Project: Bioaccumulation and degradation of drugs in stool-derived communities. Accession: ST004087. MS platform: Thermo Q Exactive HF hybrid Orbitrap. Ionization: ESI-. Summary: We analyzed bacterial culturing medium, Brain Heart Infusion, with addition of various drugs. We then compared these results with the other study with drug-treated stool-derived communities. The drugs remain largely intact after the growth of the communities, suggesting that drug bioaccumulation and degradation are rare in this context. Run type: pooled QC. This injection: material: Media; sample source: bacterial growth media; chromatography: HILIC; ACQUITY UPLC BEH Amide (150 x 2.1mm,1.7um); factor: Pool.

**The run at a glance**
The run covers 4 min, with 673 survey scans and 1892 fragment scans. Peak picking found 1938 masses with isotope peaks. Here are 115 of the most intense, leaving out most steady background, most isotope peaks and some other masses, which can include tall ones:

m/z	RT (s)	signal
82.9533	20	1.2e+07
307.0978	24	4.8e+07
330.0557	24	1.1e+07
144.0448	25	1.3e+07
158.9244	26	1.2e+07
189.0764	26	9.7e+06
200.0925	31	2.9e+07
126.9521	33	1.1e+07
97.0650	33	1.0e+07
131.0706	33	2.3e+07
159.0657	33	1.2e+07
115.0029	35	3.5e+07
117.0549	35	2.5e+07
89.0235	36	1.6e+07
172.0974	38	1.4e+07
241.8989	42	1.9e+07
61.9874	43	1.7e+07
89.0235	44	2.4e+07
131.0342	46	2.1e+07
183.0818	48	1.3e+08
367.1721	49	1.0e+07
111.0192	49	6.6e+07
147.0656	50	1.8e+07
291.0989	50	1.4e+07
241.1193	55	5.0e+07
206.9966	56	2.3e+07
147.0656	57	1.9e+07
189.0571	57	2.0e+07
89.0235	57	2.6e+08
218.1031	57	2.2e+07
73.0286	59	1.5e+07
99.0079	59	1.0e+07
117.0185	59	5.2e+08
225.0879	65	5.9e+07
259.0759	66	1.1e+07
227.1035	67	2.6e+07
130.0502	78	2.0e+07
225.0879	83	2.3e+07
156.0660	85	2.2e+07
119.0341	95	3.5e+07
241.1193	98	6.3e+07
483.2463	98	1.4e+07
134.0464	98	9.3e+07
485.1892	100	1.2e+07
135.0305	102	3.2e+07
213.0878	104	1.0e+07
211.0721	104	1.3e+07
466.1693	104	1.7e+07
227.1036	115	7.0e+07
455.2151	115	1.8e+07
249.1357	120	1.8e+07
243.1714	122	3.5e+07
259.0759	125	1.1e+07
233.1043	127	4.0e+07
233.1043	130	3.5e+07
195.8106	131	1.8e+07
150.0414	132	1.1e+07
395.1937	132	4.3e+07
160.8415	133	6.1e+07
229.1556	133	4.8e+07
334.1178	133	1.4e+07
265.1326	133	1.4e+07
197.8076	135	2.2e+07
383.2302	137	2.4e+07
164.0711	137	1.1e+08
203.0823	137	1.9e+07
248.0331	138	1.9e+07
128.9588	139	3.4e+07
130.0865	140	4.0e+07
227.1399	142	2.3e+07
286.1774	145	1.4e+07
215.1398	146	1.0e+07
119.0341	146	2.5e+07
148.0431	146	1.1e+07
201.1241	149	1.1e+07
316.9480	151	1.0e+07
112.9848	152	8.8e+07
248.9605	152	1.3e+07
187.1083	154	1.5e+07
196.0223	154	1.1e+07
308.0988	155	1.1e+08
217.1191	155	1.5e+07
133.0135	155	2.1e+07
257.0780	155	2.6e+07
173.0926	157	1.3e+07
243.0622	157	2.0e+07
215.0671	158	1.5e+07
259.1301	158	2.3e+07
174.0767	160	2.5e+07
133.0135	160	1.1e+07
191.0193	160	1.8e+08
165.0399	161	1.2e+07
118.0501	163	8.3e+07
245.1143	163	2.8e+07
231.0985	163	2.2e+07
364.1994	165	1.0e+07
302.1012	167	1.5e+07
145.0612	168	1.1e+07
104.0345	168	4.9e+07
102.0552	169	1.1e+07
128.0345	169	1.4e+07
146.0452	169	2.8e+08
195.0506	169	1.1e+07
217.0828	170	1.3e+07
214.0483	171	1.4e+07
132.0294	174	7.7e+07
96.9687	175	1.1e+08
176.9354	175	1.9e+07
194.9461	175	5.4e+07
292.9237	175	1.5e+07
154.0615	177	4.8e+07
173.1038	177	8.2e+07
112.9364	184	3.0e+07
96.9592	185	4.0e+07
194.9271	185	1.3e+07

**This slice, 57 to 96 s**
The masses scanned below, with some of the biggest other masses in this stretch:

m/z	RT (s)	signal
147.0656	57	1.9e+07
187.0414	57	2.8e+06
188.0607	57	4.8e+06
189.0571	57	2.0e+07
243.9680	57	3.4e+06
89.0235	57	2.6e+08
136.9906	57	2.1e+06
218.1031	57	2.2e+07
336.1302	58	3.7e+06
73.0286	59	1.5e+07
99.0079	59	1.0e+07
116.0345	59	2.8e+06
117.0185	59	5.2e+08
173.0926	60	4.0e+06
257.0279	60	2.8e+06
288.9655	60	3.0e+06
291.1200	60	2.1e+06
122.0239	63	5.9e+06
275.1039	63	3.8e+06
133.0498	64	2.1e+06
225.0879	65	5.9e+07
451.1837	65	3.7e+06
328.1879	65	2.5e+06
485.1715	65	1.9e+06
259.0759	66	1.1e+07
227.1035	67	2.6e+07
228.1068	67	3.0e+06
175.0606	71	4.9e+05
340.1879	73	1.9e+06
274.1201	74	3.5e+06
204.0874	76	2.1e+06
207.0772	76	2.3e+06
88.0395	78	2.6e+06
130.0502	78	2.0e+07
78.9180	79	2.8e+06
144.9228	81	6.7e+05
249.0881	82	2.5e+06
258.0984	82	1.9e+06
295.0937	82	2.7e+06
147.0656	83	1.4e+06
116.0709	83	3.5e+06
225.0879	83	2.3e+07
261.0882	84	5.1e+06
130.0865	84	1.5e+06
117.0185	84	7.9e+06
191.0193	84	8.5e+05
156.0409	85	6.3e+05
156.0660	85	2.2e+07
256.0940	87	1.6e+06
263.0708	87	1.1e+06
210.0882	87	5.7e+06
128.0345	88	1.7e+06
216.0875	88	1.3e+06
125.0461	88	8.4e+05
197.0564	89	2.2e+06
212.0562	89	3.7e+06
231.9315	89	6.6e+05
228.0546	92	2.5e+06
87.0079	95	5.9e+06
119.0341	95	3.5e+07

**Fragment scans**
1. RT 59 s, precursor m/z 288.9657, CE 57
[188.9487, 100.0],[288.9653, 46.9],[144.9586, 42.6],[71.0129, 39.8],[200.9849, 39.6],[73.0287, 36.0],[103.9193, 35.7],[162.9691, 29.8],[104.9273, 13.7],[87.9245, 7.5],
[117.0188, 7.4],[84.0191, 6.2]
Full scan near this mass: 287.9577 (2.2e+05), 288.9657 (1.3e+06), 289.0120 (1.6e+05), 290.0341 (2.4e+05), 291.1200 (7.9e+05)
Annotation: Likely inorganic or metal-containing ion. Estimated probability 0.80.

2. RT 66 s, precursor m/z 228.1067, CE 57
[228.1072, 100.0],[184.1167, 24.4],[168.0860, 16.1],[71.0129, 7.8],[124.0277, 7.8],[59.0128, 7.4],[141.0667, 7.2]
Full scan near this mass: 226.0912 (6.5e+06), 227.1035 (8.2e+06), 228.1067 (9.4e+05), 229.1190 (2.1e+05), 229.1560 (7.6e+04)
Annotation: Precursor loses CO2 to 184.1167, C2H4O2 to 168.0860. Ion formula C10H15N2O4-; adduct and structure open. The selected precursor is its M+1 isotope peak.

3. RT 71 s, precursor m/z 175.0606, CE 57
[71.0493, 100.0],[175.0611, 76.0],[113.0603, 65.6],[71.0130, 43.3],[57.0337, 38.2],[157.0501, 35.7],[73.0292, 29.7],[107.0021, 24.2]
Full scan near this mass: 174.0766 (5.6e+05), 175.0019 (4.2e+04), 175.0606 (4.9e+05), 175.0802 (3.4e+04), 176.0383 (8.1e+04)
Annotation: Precursor loses H2O to 157.0501. Ion formula C7H11O5-; adduct and structure open. This scan alone may not settle the call. Estimated probability 0.97.

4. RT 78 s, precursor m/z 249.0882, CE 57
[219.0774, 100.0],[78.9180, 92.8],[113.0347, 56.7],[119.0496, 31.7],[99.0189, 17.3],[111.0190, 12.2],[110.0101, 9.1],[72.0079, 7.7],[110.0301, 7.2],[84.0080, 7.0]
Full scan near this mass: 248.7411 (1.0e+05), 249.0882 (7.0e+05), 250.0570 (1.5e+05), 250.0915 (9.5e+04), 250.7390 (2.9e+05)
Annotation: Precursor loses CH2O to 219.0774. Likely Cyclo-(D-seryl-tyrosyl), O=C1NC(Cc2ccc(O)cc2)C(=O)NC1CO or a close isomer (C12H14N2O4, [M-H]-). Estimated probability 0.75.

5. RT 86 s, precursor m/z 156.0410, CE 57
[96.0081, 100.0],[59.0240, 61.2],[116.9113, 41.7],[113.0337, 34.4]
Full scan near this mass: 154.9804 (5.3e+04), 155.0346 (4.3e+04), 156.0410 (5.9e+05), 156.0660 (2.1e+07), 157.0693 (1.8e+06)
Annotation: Precursor loses HNCO to 113.0337. Best ion formula, uncertain: C5H6N3O3-. Estimated probability 0.89. The spectrum may be mixed.

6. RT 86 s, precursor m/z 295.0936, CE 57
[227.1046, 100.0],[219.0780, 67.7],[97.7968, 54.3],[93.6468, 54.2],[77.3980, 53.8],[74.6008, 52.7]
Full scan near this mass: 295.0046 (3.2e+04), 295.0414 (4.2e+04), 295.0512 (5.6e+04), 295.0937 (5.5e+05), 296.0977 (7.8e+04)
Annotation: Appears at about the same time as scan 4, and together they fit one molecule, C12H14N2O4, as [M-H]- there and [M+HCOO]- here. The ion is then C13H15N2O6-.

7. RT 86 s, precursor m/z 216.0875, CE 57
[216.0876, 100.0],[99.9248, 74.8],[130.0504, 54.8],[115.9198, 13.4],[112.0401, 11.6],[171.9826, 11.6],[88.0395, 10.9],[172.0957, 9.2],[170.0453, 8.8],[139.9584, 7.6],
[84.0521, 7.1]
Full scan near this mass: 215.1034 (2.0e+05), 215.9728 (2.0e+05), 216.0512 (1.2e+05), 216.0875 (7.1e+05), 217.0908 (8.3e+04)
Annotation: Precursor loses CO2 to 172.0957, C2H6O to 170.0453. Fragments: 172.0957 C8H14NO3-, 170.0453 C7H8NO4-, 130.0504 C5H8NO3-, 112.0401 C5H6NO2-, 88.0395 C3H6NO2-. Best ion formula, uncertain: C9H14NO5-.

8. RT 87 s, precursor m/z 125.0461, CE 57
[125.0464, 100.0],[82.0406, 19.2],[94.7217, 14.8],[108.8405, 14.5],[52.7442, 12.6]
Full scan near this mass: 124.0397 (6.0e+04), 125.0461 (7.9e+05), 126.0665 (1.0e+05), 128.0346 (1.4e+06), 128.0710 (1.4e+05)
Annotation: Precursor loses HNCO to 82.0406. Ion formula C4H5N4O-; adduct and structure open. This scan alone may not settle the call.

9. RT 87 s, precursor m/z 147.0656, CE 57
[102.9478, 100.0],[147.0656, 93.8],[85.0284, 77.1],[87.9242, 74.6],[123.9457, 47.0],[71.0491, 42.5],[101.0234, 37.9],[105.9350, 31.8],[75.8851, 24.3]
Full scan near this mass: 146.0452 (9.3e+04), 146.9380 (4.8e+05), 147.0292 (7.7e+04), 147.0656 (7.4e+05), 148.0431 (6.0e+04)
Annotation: Precursor loses C2H6O to 101.0234. Best ion formula, uncertain: C6H11O4-.

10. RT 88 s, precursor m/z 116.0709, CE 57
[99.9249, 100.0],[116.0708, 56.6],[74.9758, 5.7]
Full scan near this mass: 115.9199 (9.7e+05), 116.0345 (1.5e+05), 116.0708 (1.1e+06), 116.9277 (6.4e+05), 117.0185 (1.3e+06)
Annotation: Ion formula C5H10NO2-; adduct and structure open. This scan alone may not settle the call. The spectrum may be mixed.

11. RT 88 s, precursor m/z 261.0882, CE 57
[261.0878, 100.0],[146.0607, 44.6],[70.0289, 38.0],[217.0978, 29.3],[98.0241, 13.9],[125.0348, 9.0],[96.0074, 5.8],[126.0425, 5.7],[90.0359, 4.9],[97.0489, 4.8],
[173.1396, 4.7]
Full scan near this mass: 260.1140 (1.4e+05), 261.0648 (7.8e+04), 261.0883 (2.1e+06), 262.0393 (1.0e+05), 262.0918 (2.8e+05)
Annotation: Precursor loses CO2 to 217.0978. Tentatively O=C(O)CC1NC(=O)C(Cc2ccccc2)NC1=O or a related isomer (C13H14N2O4, [M-H]-). Estimated probability 0.66.

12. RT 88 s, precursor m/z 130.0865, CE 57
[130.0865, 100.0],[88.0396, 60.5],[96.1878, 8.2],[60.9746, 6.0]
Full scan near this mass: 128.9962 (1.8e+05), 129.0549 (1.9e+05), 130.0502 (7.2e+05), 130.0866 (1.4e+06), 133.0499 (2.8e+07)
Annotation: Precursor loses C3H6 to 88.0396. Ion C6H12NO2-, likely [M-H]- of C6H13NO2; structure open. This scan alone may not settle the call. Estimated probability 0.82.
Structure candidates for C6H13NO2 [M-H]-, most likely first:
- 2-[methyl(propan-2-yl)amino]acetic acid, CC(C)N(C)CC(=O)O 0.10
- other 0.90

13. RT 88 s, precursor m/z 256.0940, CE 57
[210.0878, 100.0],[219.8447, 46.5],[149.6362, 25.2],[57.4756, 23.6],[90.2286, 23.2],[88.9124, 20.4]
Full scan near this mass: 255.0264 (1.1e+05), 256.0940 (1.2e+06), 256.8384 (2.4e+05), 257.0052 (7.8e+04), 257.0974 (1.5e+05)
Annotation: Precursor loses CH2O2 to 210.0878. Best ion formula, uncertain: C10H14N3O5-. Much of the strong signal is not assigned to this ion.

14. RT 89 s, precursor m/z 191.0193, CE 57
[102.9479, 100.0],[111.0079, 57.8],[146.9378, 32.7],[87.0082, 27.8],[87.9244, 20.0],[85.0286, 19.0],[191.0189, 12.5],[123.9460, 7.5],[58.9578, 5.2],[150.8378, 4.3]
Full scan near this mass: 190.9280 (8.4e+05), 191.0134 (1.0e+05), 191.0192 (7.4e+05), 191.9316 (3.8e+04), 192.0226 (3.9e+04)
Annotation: Ion formula C6H7O7-; adduct and structure open. Much of the strong signal is not assigned to this ion. The spectrum may be mixed.

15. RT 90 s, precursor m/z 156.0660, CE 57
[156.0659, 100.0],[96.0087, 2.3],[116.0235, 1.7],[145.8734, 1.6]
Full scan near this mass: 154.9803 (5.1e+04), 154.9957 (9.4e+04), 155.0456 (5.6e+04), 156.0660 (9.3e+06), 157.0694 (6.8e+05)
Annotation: Best ion formula, uncertain: C7H10NO3-.

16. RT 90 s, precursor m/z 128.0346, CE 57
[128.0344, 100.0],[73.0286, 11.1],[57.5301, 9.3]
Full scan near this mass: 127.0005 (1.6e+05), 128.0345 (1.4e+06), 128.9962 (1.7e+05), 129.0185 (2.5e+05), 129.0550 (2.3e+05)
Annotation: Best ion formula, uncertain: C5H6NO3-. This scan alone may not settle the call. Estimated probability 0.89.

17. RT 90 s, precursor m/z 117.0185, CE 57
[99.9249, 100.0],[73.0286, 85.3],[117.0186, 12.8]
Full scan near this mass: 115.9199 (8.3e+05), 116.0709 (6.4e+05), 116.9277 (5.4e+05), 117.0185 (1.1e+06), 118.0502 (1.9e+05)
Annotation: Precursor loses CO2 to 73.0286. [M-H]- of C4H6O4, probably Succinic acid, O=C(O)CCC(=O)O.

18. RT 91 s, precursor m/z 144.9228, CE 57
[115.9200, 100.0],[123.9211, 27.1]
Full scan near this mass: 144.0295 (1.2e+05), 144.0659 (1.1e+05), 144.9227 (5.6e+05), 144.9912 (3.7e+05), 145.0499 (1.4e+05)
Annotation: Likely inorganic or metal-containing ion. Estimated probability 0.80. The spectrum may be mixed.

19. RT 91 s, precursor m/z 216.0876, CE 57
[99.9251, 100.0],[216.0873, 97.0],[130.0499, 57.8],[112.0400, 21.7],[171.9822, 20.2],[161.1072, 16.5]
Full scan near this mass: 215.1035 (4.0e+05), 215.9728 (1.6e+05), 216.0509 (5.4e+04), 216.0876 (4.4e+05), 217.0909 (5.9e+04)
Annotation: Best ion formula, uncertain: C9H14NO5-.

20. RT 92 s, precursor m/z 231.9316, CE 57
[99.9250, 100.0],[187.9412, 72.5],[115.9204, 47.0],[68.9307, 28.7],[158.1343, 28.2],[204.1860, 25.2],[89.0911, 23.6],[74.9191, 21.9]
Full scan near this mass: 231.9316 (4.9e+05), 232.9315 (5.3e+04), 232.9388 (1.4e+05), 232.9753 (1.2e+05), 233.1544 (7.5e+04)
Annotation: Likely inorganic or metal-containing ion. Estimated probability 0.65.

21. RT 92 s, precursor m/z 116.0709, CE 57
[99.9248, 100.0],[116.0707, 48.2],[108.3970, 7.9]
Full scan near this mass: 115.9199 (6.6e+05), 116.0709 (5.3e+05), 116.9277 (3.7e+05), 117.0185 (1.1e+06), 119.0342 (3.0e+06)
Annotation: Ion formula C5H10NO2-; adduct and structure open. This scan alone may not settle the call. The spectrum may be mixed.

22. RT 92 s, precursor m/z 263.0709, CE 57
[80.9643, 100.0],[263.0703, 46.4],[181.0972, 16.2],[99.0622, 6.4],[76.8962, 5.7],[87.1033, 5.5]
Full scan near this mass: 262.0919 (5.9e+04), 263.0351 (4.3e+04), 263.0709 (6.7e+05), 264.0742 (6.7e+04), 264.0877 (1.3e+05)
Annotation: Ion C9H15N2O5S-, likely [M-H]- of C9H16N2O5S; structure open. Estimated probability 0.92. Class: Carboxylic acids and derivatives. This scan alone may not settle the call.

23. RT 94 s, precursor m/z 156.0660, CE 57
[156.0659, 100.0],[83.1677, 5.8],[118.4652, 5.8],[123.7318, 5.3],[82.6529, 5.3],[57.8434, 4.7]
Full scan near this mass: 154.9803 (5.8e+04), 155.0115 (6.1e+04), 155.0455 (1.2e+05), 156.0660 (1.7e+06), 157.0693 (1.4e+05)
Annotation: Best ion formula, uncertain: C7H10NO3-. This scan alone may not settle the call.

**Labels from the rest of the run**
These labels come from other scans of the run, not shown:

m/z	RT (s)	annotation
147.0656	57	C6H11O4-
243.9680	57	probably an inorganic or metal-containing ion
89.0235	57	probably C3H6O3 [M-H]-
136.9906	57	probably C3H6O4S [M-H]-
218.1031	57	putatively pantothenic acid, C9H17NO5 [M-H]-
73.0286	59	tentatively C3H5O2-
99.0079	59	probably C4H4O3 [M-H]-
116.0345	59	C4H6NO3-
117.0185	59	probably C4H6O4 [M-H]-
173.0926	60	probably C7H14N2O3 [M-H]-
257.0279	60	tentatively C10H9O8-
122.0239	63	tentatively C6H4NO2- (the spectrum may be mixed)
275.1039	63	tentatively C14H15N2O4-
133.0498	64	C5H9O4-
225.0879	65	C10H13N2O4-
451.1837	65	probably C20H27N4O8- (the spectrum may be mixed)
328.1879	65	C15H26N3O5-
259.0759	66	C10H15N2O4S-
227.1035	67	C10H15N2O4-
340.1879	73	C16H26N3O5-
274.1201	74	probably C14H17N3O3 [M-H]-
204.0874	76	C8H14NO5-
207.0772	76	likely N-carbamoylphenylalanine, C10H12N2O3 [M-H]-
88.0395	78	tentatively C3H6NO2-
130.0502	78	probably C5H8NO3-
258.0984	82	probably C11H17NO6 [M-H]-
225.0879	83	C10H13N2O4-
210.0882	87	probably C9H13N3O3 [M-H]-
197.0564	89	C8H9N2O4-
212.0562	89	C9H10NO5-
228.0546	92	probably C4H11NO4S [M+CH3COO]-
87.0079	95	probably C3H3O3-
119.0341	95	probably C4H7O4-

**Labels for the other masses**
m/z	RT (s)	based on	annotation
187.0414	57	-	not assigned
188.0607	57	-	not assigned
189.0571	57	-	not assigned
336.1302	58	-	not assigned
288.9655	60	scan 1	probably an inorganic or metal-containing ion
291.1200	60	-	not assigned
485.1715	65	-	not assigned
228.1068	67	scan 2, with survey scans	probably an isotope peak of 227.1035
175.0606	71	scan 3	probably C7H11O5-
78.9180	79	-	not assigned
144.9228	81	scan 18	probably an inorganic or metal-containing ion
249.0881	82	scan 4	likely Cyclo-(D-seryl-tyrosyl) or an isomer, C12H14N2O4 [M-H]-
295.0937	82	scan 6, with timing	probably [M+HCOO]- of the molecule that gives 249.0881 (likely Cyclo-(D-seryl-tyrosyl) or an isomer)
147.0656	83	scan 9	tentatively C6H11O4-
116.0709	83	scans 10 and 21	probably C5H10NO2- (the spectrum may be mixed)
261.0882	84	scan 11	tentatively O=C(O)CC1NC(=O)C(Cc2ccccc2)NC1=O or an isomer, C13H14N2O4 [M-H]-
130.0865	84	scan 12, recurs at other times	probably C6H13NO2 [M-H]- (perhaps background, or a peak's tail)
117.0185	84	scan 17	likely Succinic acid, C4H6O4 [M-H]-
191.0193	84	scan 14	probably C6H7O7- (the spectrum may be mixed)
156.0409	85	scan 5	tentatively C5H6N3O3- (the spectrum may be mixed)
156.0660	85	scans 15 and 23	tentatively C7H10NO3-
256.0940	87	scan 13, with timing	probably [M+HCOO]- of the molecule that gives 210.0882 (C9H13N3O3)
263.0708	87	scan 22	probably C9H16N2O5S [M-H]-
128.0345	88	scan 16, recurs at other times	tentatively C5H6NO3- (perhaps background, or a peak's tail)
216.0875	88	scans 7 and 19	tentatively C9H14NO5-
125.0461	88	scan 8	probably C4H5N4O-
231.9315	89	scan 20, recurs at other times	probably an inorganic or metal-containing ion (perhaps background, or a peak's tail)

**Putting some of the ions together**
- At 82 s, 2 masses probably come from one molecule, likely Cyclo-(D-seryl-tyrosyl) or an isomer (C12H14N2O4): 249.0881 [M-H]- and 295.0937 [M+HCOO]-.
- At 87 s, 2 masses probably come from one molecule, C9H13N3O3: 210.0882 [M-H]- and 256.0940 [M+HCOO]-.